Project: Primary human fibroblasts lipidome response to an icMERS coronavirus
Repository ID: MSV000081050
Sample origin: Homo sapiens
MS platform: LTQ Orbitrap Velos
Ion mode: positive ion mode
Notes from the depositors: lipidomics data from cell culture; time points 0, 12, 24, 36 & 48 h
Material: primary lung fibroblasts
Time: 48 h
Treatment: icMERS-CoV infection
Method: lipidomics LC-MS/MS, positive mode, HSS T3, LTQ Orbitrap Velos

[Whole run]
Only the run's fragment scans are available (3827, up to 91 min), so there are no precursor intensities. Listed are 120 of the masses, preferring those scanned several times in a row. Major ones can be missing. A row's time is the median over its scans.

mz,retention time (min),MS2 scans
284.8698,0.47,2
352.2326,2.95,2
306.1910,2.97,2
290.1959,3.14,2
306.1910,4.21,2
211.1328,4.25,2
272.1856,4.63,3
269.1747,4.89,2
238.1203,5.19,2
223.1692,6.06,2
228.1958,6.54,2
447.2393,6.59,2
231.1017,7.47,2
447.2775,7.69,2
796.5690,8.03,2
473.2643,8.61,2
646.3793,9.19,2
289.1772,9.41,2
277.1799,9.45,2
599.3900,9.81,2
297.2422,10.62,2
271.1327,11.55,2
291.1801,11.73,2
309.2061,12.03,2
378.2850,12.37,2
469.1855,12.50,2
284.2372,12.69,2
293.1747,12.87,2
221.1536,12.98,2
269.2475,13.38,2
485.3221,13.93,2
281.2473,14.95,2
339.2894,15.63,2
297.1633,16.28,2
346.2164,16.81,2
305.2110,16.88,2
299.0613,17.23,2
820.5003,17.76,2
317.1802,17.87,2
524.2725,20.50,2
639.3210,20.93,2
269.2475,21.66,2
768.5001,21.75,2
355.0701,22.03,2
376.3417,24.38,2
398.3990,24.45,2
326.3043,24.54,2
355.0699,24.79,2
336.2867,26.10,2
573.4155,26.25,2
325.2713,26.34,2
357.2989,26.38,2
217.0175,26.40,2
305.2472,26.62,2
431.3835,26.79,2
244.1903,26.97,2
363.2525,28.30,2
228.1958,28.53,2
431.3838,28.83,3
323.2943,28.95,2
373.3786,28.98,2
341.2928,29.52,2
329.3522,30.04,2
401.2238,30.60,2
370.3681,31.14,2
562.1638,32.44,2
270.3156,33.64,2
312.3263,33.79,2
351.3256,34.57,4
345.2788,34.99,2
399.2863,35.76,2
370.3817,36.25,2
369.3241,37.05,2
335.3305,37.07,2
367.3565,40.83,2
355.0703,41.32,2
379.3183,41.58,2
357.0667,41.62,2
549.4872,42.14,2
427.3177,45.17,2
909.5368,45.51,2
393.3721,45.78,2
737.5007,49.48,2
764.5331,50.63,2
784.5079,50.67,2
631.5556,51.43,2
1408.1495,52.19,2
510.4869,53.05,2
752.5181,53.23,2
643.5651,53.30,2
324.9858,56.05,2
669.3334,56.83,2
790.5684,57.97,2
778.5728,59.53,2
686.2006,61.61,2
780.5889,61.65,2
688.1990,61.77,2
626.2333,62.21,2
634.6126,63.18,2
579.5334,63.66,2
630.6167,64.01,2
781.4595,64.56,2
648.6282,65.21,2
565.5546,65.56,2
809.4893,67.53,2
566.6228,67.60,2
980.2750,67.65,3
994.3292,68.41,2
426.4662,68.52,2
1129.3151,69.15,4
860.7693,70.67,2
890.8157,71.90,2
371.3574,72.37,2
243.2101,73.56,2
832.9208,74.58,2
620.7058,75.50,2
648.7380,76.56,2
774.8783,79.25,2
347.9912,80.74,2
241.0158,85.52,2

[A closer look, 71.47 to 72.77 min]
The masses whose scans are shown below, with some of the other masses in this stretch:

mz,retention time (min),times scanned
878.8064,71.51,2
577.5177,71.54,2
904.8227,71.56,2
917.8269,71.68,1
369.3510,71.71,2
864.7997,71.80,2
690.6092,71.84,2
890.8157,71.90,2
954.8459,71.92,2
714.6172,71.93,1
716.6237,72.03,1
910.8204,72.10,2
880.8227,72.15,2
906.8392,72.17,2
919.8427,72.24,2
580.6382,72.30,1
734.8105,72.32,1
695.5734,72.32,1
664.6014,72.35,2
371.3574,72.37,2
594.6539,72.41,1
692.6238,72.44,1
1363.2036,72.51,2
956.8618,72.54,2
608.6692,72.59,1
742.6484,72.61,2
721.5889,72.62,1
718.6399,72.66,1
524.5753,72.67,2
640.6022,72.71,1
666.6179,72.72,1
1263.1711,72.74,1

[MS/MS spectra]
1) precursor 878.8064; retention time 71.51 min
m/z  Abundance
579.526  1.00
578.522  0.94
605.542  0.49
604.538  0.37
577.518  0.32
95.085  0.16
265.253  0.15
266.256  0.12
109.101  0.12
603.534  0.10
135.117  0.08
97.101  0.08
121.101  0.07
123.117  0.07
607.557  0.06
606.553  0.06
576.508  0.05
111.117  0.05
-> Composition C55H106NO6+; not identified further. What was isolated is the M+2 isotope of that ion.

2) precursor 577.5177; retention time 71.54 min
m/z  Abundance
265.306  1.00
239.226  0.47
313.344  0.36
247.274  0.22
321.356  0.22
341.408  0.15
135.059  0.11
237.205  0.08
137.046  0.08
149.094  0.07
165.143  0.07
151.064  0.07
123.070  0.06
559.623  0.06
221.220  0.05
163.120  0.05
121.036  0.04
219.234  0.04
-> Composition C37H69O4+; not identified further. This scan alone may not settle the call.

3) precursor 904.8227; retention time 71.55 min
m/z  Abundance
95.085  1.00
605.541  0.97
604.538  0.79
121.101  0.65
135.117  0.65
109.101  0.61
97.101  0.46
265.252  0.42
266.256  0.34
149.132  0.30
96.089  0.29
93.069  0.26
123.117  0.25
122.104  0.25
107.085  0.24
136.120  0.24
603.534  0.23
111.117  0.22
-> Ion formula probably C57H108NO6+.

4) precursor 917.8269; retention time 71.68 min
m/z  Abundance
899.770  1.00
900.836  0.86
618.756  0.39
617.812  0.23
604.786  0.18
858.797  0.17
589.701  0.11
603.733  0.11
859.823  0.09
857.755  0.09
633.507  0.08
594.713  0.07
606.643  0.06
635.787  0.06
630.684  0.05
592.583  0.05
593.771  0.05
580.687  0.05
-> Ion formula probably C57H109N2O6+. Another ion of the same compound would help confirm this.

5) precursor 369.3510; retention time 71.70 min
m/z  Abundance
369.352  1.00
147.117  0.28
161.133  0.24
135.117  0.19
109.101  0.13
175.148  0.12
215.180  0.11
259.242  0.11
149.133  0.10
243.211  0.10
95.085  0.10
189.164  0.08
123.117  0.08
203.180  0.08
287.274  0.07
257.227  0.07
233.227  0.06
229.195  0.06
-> Peaks explained: 161.133 C12H17+, 147.117 C11H15+, 135.117 C10H15+. Composition C27H45+; not identified further. Estimated probability 1.00. Likely class: Steroids and steroid derivatives.

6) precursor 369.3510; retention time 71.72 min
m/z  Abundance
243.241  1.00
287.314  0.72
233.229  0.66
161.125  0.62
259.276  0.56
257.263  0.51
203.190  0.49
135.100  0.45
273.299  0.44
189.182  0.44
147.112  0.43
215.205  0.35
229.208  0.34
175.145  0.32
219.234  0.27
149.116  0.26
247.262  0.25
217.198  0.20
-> Composition C27H45+; not identified further. This scan alone may not settle the call. Some main peaks are unassigned, so the spectrum may be mixed.

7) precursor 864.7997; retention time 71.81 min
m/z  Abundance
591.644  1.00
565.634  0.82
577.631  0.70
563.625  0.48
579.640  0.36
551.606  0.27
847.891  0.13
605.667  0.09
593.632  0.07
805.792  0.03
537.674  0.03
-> Ion formula probably C54H106NO6+.

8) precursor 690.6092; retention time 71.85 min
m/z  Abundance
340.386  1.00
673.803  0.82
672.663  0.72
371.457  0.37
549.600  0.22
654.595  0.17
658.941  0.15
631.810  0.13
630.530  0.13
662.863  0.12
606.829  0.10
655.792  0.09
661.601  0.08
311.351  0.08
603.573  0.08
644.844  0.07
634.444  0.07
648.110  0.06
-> Likely inorganic or metal-containing ion. Estimated probability 0.65.

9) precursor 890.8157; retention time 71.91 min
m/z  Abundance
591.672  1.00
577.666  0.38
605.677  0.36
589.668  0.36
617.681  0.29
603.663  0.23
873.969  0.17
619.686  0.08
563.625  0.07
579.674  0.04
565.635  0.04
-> Ion formula probably C56H108NO6+. This scan alone may not settle the call.

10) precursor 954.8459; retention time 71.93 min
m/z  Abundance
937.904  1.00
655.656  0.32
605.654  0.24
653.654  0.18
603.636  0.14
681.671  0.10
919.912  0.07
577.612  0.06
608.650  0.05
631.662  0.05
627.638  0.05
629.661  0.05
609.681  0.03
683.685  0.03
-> Composition C61H112NO6+; not identified further. This scan alone may not settle the call. Some main peaks are unassigned, so the spectrum may be mixed.

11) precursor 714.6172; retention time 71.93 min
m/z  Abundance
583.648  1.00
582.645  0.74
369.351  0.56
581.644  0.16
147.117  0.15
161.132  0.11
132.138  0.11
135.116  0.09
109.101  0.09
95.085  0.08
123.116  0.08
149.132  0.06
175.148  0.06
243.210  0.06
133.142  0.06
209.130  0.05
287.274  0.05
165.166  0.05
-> Peaks explained: 369.351 C27H45+, 147.117 C11H15+. Composition C49H80NO2+; not identified further. Some main peaks are unassigned, so the spectrum may be mixed.

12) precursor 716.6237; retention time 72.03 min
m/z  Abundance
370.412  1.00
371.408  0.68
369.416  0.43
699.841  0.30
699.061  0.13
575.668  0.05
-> Ion formula probably C49H80NO2+. What was isolated is the M+2 isotope of that ion.

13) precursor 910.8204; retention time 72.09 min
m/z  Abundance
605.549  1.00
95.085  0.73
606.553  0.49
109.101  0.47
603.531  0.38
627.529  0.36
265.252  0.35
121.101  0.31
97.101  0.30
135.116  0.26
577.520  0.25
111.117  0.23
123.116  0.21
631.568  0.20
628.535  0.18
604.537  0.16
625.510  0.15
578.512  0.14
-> Ion formula probably C59H108NO5+. Another ion of the same compound would help confirm this. Estimated probability 0.52.

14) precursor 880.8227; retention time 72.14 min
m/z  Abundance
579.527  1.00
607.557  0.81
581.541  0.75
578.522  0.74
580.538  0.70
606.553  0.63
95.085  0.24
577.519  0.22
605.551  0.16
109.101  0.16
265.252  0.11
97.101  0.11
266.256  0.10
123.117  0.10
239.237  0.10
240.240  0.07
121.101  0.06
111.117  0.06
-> Composition C55H108NO6+; not identified further. What was isolated is the M+2 isotope of that ion.

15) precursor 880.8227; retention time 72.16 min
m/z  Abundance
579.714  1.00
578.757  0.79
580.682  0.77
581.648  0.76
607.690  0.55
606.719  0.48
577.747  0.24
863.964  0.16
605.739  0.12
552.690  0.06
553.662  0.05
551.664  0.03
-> Ion formula probably C55H108NO6+. What was isolated is the M+2 isotope of that ion.

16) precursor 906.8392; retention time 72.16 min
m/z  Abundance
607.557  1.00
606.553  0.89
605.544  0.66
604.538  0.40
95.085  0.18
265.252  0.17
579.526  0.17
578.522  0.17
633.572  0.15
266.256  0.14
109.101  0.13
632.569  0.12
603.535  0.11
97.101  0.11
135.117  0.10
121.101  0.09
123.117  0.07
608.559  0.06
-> Composition C57H110NO6+; not identified further. What was isolated is the M+2 isotope of that ion.

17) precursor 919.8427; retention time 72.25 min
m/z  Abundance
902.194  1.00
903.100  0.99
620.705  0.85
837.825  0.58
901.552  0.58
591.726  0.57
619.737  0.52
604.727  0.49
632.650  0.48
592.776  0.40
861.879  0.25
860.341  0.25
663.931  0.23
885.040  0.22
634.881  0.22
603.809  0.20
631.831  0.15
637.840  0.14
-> Ion formula probably C57H111N2O6+. Another ion of the same compound would help confirm this.

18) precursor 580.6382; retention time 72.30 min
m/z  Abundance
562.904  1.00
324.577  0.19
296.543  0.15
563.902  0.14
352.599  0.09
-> Likely inorganic or metal-containing ion. This scan alone may not settle the call. Estimated probability 0.78.

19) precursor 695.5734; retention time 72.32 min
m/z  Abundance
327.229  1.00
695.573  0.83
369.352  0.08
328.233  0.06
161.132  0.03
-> Peaks explained: 369.352 C27H45+, 327.229 C20H32NaO2+. Probably CE 20:4, C47H76O2, as [M+Na]+. Estimated probability 0.80.

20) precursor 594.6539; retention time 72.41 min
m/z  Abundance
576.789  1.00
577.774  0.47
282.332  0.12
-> Ion formula probably C40H84NO+.

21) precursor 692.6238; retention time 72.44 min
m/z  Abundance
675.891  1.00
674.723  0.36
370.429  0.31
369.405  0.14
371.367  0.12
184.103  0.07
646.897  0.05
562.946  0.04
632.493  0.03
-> Likely inorganic or metal-containing ion. Estimated probability 0.65.

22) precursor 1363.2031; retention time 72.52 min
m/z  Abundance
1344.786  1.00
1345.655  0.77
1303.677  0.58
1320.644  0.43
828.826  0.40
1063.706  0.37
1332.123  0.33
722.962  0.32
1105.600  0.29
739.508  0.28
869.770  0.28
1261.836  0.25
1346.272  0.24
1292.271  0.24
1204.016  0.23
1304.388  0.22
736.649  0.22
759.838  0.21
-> Ion formula probably C94H156NO4+. Another ion of the same compound would help confirm this.

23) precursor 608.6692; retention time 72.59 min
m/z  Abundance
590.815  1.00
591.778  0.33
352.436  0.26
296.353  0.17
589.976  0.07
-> Ion formula probably C41H86NO+.

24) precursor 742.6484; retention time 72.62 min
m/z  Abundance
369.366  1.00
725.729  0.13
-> Ion formula probably C51H84NO2+. This scan alone may not settle the call. Some main peaks are unassigned, so the spectrum may be mixed.

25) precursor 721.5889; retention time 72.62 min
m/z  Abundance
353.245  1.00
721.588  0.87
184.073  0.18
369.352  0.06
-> Assigned ions: 369.352 C27H45+, 353.245 C22H34NaO2+. Tentatively the lipid CE 22:5 (C49H78O2, [M+Na]+). Estimated probability 0.66.

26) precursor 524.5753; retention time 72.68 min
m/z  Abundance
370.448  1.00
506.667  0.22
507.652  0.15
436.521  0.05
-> Composition C35H74NO+; not identified further. This scan alone may not settle the call.

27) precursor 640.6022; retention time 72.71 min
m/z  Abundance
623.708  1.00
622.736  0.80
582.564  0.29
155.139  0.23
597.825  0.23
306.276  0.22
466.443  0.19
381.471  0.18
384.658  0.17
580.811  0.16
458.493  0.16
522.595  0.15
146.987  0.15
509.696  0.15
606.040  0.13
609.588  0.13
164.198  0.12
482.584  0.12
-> Ion formula probably C43H78NO2+. This scan alone may not settle the call.

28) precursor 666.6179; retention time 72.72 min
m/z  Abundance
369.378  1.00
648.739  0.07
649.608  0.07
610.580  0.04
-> Ion formula probably C45H80NO2+. This scan alone may not settle the call. Some main peaks are unassigned, so the spectrum may be mixed.

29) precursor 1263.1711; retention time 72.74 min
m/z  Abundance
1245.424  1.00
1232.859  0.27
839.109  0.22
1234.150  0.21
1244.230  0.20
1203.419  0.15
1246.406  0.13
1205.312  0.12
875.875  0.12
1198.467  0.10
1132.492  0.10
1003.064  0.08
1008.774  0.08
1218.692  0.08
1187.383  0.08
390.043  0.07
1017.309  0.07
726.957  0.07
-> Ion formula probably C86H152NO4+. Another ion of the same compound would help confirm this.

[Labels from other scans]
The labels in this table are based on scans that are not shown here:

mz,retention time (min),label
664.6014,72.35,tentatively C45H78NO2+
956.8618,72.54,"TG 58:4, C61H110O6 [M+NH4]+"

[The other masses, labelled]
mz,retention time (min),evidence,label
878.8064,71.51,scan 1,perhaps an isotope peak of C55H106NO6+
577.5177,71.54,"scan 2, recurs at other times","probably C37H69O4+ (perhaps background, or a peak's tail)"
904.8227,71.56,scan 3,perhaps an isotope peak of C57H108NO6+
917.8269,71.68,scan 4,tentatively C57H109N2O6+
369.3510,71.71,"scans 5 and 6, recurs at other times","C27H45+ (perhaps background, or a peak's tail)"
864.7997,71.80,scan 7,tentatively C54H106NO6+
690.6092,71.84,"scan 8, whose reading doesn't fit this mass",no label
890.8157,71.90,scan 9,tentatively C56H108NO6+
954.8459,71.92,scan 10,probably C61H112NO6+ (the spectrum may be mixed)
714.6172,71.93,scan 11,probably C49H80NO2+ (the spectrum may be mixed)
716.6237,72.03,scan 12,perhaps an isotope peak of C49H80NO2+
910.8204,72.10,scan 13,tentatively C59H108NO5+
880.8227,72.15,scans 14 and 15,perhaps an isotope peak of C55H108NO6+
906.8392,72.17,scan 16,perhaps an isotope peak of C57H110NO6+
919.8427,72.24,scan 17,tentatively C57H111N2O6+
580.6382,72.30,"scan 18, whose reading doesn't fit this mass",no label
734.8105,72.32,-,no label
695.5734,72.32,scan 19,"likely CE 20:4, C47H76O2 [M+Na]+"
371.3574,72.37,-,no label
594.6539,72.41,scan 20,tentatively C40H84NO+
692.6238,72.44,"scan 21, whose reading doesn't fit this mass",no label
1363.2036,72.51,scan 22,tentatively C94H156NO4+
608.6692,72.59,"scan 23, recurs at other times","tentatively C41H86NO+ (perhaps background, or a peak's tail)"
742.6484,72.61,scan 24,tentatively C51H84NO2+ (the spectrum may be mixed)
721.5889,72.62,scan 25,"tentatively CE 22:5, C49H78O2 [M+Na]+"
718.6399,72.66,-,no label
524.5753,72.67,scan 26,probably C35H74NO+
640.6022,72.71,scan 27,tentatively C43H78NO2+
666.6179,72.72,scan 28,tentatively C45H80NO2+ (the spectrum may be mixed)
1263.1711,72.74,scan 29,tentatively C86H152NO4+